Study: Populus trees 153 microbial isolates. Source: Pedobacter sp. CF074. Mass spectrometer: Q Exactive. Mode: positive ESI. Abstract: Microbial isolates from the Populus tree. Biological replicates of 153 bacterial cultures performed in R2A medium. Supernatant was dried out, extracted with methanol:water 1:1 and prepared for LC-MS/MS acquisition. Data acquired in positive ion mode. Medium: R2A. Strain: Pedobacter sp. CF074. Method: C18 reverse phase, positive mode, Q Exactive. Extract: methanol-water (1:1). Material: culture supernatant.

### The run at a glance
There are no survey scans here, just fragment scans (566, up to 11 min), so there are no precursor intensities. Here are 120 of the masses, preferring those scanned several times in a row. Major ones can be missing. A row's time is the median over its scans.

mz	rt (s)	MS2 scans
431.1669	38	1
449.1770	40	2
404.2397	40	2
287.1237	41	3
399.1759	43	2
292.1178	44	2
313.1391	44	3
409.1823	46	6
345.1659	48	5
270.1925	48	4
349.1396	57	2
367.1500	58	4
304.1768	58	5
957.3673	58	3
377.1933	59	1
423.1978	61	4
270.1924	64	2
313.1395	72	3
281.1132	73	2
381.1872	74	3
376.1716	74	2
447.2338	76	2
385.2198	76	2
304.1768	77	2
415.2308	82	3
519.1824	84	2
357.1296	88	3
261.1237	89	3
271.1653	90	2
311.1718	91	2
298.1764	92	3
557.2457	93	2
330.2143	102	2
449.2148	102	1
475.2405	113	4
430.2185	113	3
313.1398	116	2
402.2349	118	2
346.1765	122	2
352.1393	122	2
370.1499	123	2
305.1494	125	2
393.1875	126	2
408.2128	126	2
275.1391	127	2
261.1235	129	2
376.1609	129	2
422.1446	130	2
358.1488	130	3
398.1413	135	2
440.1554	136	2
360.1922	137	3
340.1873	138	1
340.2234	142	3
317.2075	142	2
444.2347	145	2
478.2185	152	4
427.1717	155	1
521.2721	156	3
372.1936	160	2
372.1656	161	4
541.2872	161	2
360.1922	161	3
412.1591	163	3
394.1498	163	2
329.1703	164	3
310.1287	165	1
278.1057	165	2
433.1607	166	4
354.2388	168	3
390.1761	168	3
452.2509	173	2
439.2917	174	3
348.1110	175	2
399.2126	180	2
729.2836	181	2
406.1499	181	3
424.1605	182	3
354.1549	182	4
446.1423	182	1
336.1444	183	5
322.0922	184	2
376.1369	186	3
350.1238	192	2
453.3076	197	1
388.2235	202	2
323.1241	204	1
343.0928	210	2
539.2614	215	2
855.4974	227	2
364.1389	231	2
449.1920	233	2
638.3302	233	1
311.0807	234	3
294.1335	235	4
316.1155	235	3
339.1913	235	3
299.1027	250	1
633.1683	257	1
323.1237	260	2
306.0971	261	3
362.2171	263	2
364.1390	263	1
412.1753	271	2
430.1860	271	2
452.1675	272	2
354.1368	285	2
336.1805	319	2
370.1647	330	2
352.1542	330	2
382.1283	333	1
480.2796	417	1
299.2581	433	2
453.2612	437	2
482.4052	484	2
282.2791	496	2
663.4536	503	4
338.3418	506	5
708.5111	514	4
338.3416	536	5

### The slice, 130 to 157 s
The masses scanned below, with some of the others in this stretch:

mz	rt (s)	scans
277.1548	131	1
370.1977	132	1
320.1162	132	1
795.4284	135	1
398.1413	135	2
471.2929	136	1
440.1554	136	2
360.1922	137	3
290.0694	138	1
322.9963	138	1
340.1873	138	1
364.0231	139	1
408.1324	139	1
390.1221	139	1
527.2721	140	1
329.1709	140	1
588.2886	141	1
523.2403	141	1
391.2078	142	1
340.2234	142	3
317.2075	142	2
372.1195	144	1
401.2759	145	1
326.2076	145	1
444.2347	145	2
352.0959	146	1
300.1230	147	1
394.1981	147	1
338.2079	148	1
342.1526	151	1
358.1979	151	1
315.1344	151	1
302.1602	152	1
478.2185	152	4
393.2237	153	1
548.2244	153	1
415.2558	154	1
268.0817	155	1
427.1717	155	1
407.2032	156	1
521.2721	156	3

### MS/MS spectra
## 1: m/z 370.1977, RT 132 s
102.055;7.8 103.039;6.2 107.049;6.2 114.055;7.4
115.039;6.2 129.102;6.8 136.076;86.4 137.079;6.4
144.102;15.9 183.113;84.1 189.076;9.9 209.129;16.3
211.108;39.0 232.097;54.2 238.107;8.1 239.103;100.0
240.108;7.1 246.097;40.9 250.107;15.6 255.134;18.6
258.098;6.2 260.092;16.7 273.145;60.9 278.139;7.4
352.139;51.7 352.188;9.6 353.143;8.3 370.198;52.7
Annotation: Tentative composition C17H28N3O6+. Confidence 0.81.
Peak assignments: 102.055: C4H8NO2+ | 103.039: C4H7O3+ | 107.049: C7H7O+ | 114.055: C5H8NO2+ | 115.039: C5H7O3+ | 129.102: C6H13N2O+ | 136.076: C8H10NO+ | 144.102: C7H14NO2+ | 183.113: C9H15N2O2+ | 189.076: C8H13O5+ | 209.129: C11H17N2O2+ | 211.108: C10H15N2O3+ | 238.107: C12H16NO4+ | 239.103: C11H15N2O4+ | 246.097: C10H16NO6+ | 250.107: C13H16NO4+ | 255.134: C12H19N2O4+ | 258.098: C11H16NO6+ | 260.092: C14H14NO4+ | 273.145: C12H21N2O5+ | 278.139: C15H20NO4+ | 352.188: C17H26N3O5+ | 370.198: precursor

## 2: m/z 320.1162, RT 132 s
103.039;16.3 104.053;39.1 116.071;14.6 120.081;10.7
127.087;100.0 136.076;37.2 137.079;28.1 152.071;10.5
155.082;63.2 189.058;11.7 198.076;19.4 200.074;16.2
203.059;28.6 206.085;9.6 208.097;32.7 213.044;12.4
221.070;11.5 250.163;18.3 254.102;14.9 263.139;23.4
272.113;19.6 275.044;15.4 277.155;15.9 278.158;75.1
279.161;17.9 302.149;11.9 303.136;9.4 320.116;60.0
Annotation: Precursor loses CH4S to 272.113. By mass alone: 155.082 C7H11N2O2+, 152.071 C8H10NO2+, 136.076 C8H10NO+, 127.087 C6H11N2O+, 116.071 C5H10NO2+, 103.039 C4H7O3+. Commonly read as 136.076 (tyrosine immonium), though other structures fit. No confident formula. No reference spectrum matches.

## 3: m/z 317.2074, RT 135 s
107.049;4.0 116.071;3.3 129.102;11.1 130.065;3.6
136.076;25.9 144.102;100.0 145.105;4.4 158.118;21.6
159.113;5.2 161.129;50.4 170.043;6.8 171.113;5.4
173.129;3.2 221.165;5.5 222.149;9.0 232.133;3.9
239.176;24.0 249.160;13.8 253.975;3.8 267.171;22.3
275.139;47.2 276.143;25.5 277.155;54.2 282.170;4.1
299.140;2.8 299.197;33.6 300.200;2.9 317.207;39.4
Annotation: C15H29N2O5+; most likely C15H28N2O5 as [M+H]+. No structure assigned. Confidence 0.86. Likely class: Carboxylic acids and derivatives.
Peak assignments: 129.102: C6H13N2O+ | 136.076: C8H10NO+ | 144.102: C7H14NO2+ | 158.118: C8H16NO2+ | 159.113: C7H15N2O2+ | 161.129: C7H17N2O2+ | 171.113: C8H15N2O2+ | 221.165: C13H21N2O+ | 222.149: C13H20NO2+ | 239.176: C13H23N2O2+ | 249.160: C14H21N2O2+ | 267.171: C14H23N2O3+ | 282.170: C15H24NO4+ | 299.197: C15H27N2O4+ | 317.207: precursor

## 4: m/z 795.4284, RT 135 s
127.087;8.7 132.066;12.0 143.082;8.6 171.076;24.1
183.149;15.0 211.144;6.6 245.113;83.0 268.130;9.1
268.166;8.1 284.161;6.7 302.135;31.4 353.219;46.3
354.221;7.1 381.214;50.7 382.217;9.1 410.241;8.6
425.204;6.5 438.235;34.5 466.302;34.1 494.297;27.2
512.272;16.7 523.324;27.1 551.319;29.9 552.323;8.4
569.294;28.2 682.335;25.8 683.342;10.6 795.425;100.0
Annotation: By mass alone: 171.076 C7H11N2O3+, 143.082 C6H11N2O2+, 132.066 C5H10NO3+, 127.087 C6H11N2O+. No confident formula. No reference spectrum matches.

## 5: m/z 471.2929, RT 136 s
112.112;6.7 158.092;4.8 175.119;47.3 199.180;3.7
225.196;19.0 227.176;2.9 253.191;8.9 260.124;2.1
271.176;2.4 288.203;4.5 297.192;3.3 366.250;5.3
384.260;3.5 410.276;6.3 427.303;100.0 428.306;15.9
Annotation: Precursor loses CO2 to 427.303. By mass alone: 112.112 C7H14N+. No confident formula. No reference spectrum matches.

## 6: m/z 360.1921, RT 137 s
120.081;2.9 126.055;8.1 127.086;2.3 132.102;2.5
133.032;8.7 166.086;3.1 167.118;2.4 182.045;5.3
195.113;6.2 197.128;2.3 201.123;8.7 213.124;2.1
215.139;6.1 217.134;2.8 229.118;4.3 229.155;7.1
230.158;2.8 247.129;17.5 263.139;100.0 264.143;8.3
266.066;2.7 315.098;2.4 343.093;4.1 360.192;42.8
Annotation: [M+H]+ of C19H25N3O4; a weak lead is Pro-Pro-Phe, O=C(O)C(Cc1ccccc1)NC(=O)C1CCCN1C(=O)C1CCCN1 or something close to it. Confidence 0.52. Likely class: Polypeptides.
Peak assignments: 126.055: C6H8NO2+ | 182.045: C8H8NO4+ | 195.113: C10H15N2O2+ | 201.123: C9H17N2O3+ | 215.139: C10H19N2O3+ | 229.118: C10H17N2O4+ | 229.155: C11H21N2O3+ | 263.139: C14H19N2O3+ | 360.192: precursor

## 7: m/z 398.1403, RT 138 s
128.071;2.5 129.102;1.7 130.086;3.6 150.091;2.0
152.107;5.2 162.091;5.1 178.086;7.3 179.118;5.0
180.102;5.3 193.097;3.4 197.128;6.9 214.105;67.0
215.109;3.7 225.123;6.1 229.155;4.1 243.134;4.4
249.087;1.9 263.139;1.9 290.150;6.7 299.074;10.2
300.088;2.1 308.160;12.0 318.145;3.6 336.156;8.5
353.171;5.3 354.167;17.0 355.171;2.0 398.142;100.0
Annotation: Tentative composition C16H25NNaO9+. A better scan would help confirm this. Confidence 0.64.
Peak assignments: 130.086: C6H12NO2+ | 152.107: C9H14NO+ | 162.091: C10H12NO+ | 178.086: C10H12NO2+ | 180.102: C10H14NO2+ | 214.105: C8H17NNaO4+ | 290.150: C15H23NaO4+• | 299.074: C11H16NaO8+ | 398.142: precursor

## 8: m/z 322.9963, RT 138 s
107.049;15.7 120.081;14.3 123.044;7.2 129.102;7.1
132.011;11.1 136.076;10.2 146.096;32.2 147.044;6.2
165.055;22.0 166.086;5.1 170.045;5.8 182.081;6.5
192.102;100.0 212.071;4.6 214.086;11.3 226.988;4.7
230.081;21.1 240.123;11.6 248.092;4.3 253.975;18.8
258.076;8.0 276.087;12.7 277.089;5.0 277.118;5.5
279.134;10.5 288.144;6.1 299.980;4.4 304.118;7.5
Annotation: By mass alone: 107.049 C7H7O+. No confident formula. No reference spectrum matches.

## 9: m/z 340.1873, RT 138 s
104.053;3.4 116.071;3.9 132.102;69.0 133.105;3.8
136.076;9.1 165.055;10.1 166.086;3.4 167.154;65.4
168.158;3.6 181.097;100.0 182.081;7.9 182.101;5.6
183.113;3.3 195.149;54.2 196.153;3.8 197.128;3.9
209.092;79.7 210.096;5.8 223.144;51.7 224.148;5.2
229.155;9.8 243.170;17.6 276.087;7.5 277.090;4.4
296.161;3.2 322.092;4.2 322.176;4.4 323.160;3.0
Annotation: Tentative composition C16H26N3O5+. A better scan would help confirm this. Confidence 0.79.
Peak assignments: 132.102: C6H14NO2+ | 136.076: C8H10NO+ | 165.055: C9H9O3+ | 167.154: C10H19N2+ | 181.097: C9H13N2O2+ | 182.081: C9H12NO3+ | 195.149: C11H19N2O+ | 209.092: C10H13N2O3+ | 223.144: C12H19N2O2+ | 229.155: C11H21N2O3+ | 243.170: C12H23N2O3+ | 322.176: C16H24N3O4+

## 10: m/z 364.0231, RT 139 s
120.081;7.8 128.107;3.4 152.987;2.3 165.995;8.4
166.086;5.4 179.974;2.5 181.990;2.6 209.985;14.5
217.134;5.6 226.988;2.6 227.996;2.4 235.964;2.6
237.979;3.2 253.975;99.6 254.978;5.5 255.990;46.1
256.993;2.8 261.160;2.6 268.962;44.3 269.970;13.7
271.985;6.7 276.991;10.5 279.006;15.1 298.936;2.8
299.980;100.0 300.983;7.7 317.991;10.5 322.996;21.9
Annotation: Reads as iron adduct ion (FeC15H16O7+). Confidence 0.68.

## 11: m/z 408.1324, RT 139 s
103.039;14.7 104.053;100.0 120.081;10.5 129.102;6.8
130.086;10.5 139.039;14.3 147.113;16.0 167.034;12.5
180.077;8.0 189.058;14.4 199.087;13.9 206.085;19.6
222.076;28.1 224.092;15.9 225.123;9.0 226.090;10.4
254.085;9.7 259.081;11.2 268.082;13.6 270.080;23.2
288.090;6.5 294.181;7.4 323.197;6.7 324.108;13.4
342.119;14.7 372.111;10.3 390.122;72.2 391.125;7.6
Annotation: Reads as calcium adduct ion (CaC16H24N4O6+). Confidence 0.57.

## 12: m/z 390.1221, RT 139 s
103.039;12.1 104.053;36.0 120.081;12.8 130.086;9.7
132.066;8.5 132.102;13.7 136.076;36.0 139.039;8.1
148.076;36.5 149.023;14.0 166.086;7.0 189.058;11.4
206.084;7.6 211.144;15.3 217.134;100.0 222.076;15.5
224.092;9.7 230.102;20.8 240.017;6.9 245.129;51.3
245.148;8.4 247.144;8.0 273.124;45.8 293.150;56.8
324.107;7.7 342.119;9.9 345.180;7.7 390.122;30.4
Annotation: Tentative composition C19H21ClN3O4+. Confidence 0.54.
Peak assignments: 103.039: C4H7O3+ | 130.086: C6H12NO2+ | 132.066: C5H10NO3+ | 132.102: C6H14NO2+ | 136.076: C8H10NO+ | 139.039: C7H7O3+ | 148.076: C9H10NO+ | 149.023: C8H5O3+ | 166.086: C9H12NO2+ | 217.134: C13H17N2O+ | 222.076: C11H12NO4+ | 224.092: C11H14NO4+ | 240.017: C9H7ClN3O3+ | 245.129: C14H17N2O2+ | 247.144: C14H19N2O2+ | 273.124: C15H17N2O3+ | 390.122: precursor

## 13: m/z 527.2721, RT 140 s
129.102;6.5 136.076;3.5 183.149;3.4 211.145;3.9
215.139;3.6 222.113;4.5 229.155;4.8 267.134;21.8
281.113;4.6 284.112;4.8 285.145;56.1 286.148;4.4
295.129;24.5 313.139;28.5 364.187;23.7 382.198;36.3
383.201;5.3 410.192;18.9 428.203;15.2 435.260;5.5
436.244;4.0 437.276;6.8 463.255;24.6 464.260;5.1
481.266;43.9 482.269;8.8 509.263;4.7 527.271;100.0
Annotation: Tentative composition C24H39N4O9+. This ion alone may not settle the call. Confidence 0.60.
Peak assignments: 129.102: C6H13N2O+ | 136.076: C8H10NO+ | 183.149: C10H19N2O+ | 211.145: C11H19N2O2+ | 215.139: C10H19N2O3+ | 222.113: C12H16NO3+ | 229.155: C11H21N2O3+ | 267.134: C13H19N2O4+ | 281.113: C13H17N2O5+ | 284.112: C13H18NO6+ | 285.145: C13H21N2O5+ | 295.129: C14H19N2O5+ | 313.139: C14H21N2O6+ | 364.187: C18H26N3O5+ | 382.198: C18H28N3O6+ | 410.192: C19H28N3O7+ | 428.203: C19H30N3O8+ | 436.244: C22H34N3O6+ | 437.276: C22H37N4O5+ | 463.255: C23H35N4O6+ | 481.266: C23H37N4O7+ | 509.263: C24H37N4O8+ | 527.271: precursor

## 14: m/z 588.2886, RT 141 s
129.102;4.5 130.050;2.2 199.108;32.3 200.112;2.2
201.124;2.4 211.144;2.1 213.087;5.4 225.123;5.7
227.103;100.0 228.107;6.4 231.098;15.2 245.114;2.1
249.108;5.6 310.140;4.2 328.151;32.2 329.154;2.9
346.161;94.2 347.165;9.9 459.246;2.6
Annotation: [M+H]+ of C25H41N5O11; a weak lead is CC(C)CC(N)C(=O)N1CCCC1C(=O)NC(CCC(=O)O)C(=O)NC(C(=O)NC(CCC(=O)O)C(=O)O)C(C)O or something close to it. Confidence 0.51. Likely class: Polypeptides.
Peak assignments: 129.102: C6H13N2O+ | 199.108: C9H15N2O3+ | 213.087: C9H13N2O4+ | 225.123: C11H17N2O3+ | 227.103: C10H15N2O4+ | 231.098: C9H15N2O5+ | 249.108: C9H17N2O6+ | 310.140: C14H20N3O5+ | 328.151: C14H22N3O6+ | 346.161: C14H24N3O7+

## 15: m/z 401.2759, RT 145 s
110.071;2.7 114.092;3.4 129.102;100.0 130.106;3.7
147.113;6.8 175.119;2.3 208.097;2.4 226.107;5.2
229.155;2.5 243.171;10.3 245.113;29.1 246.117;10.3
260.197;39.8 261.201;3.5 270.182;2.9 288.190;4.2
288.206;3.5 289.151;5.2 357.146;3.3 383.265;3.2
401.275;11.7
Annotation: C19H37N4O5+; most likely C19H36N4O5 as [M+H]+. No structure assigned. Confidence 0.98.
Peak assignments: 129.102: C6H13N2O+ | 147.113: C6H15N2O2+ | 226.107: C11H16NO4+ | 243.171: C12H23N2O3+ | 245.113: C10H17N2O5+ | 260.197: C12H26N3O3+ | 289.151: C11H21N4O5+ | 401.275: precursor

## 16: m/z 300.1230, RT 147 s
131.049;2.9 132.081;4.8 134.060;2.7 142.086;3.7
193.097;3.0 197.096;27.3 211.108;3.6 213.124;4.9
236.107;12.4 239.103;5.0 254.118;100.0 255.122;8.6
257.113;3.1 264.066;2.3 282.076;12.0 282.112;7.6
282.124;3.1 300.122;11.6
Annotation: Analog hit: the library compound | O=C(O)C(Cc1ccc(O)cc1)NC(C(=O)O)c1ccccc1 | [M+H]+ | delta -15.9949 | -O. Likely C17H17NO4, observed as [M+H]+. The link is tentative.
Peak assignments: 131.049: C9H7O+ | 132.081: C9H10N+ | 134.060: C8H8NO+ | 197.096: C14H13O+ | 236.107: C16H14NO+ | 254.118: C16H16NO2+ | 282.112: C17H16NO3+ | 300.122: precursor

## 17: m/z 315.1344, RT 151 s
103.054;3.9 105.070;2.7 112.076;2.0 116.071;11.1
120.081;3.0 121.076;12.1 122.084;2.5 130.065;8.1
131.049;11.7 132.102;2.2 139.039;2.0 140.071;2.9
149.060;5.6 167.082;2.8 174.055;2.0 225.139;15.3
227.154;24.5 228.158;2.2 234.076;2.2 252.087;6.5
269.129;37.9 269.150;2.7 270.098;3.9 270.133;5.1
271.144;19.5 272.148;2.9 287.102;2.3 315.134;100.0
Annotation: C17H19N2O4+; most likely C17H18N2O4 as [M+H]+. No structure assigned. Confidence 0.85.
Peak assignments: 103.054: C8H7+ | 105.070: C8H9+ | 112.076: C6H10NO+ | 116.071: C5H10NO2+ | 121.076: C7H9N2+ | 130.065: C9H8N+ | 131.049: C9H7O+ | 139.039: C7H7O3+ | 140.071: C7H10NO2+ | 149.060: C9H9O2+ | 167.082: C8H11N2O2+ | 174.055: C10H8NO2+ | 225.139: C15H17N2+ | 227.154: C15H19N2+ | 234.076: C12H12NO4+ | 269.129: C16H17N2O2+ | 271.144: C16H19N2O2+ | 287.102: C15H15N2O4+ | 315.134: precursor

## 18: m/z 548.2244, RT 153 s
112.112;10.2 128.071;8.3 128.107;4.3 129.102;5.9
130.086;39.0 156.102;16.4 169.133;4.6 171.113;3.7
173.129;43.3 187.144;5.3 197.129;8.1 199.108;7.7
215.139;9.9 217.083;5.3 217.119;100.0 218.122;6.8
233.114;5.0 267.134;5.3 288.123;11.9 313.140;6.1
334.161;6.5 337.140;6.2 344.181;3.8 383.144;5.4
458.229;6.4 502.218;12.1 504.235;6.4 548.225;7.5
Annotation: Tentative composition C26H34N3O10+. Confidence 0.62.
Peak assignments: 112.112: C7H14N+ | 128.071: C6H10NO2+ | 128.107: C7H14NO+ | 129.102: C6H13N2O+ | 130.086: C6H12NO2+ | 156.102: C8H14NO2+ | 169.133: C9H17N2O+ | 173.129: C8H17N2O2+ | 187.144: C9H19N2O2+ | 197.129: C10H17N2O2+ | 199.108: C9H15N2O3+ | 215.139: C10H19N2O3+ | 217.083: C8H13N2O5+ | 217.119: C9H17N2O4+ | 233.114: C9H17N2O5+ | 267.134: C13H19N2O4+ | 288.123: C16H18NO4+ | 313.140: C14H21N2O6+ | 334.161: C13H24N3O7+ | 337.140: C16H21N2O6+ | 383.144: C17H23N2O8+ | 458.229: C24H32N3O6+ | 502.218: C25H32N3O8+ | 504.235: C25H34N3O8+ | 548.225: precursor

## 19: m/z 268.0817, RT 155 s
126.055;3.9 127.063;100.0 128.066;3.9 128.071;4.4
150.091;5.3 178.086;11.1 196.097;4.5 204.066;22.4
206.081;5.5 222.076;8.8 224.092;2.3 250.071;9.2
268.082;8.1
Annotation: C12H14NO6+; most likely C12H13NO6 as [M+H]+. No structure assigned. Confidence 0.82.
Peak assignments: 128.071: C6H10NO2+ | 150.091: C9H12NO+ | 178.086: C10H12NO2+ | 196.097: C10H14NO3+ | 204.066: C11H10NO3+ | 206.081: C11H12NO3+ | 222.076: C11H12NO4+ | 250.071: C12H12NO5+ | 268.082: precursor

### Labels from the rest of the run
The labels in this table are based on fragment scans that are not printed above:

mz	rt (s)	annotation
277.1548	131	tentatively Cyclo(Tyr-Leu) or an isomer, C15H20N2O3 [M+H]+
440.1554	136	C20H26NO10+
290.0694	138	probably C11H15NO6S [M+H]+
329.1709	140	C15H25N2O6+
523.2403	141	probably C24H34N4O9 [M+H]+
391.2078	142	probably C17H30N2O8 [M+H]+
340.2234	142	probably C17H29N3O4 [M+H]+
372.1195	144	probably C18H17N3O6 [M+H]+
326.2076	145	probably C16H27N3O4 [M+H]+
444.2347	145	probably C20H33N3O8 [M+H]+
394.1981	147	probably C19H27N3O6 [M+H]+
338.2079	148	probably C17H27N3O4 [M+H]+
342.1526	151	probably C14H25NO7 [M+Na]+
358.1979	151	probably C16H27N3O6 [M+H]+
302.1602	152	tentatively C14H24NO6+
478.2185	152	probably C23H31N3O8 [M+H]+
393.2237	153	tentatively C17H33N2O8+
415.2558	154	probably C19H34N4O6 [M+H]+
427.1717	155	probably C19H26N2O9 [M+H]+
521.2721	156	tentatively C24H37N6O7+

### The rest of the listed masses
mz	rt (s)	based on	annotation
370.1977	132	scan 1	tentatively C17H28N3O6+
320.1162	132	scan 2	unassigned
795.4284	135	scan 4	unassigned
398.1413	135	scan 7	tentatively C16H25NNaO9+
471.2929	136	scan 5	unassigned
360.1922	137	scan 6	tentatively Pro-Pro-Phe or an isomer, C19H25N3O4 [M+H]+
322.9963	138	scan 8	unassigned
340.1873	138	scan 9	tentatively C16H26N3O5+
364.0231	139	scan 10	probably an iron adduct ion
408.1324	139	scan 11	probably a calcium adduct ion
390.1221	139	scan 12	tentatively C19H21ClN3O4+
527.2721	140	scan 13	tentatively C24H39N4O9+
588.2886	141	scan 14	tentatively CC(C)CC(N)C(=O)N1CCCC1C(=O)NC(CCC(=O)O)C(=O)NC(C(=O)NC(CCC(=O)O)C(=O)O)C(C)O or an isomer, C25H41N5O11 [M+H]+
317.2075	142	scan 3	probably C15H28N2O5 [M+H]+
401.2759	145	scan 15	probably C19H36N4O5 [M+H]+
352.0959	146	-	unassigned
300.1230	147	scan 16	probably C17H17NO4 [M+H]+
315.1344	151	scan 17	probably C17H18N2O4 [M+H]+
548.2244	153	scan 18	tentatively C26H34N3O10+
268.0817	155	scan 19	probably C12H13NO6 [M+H]+
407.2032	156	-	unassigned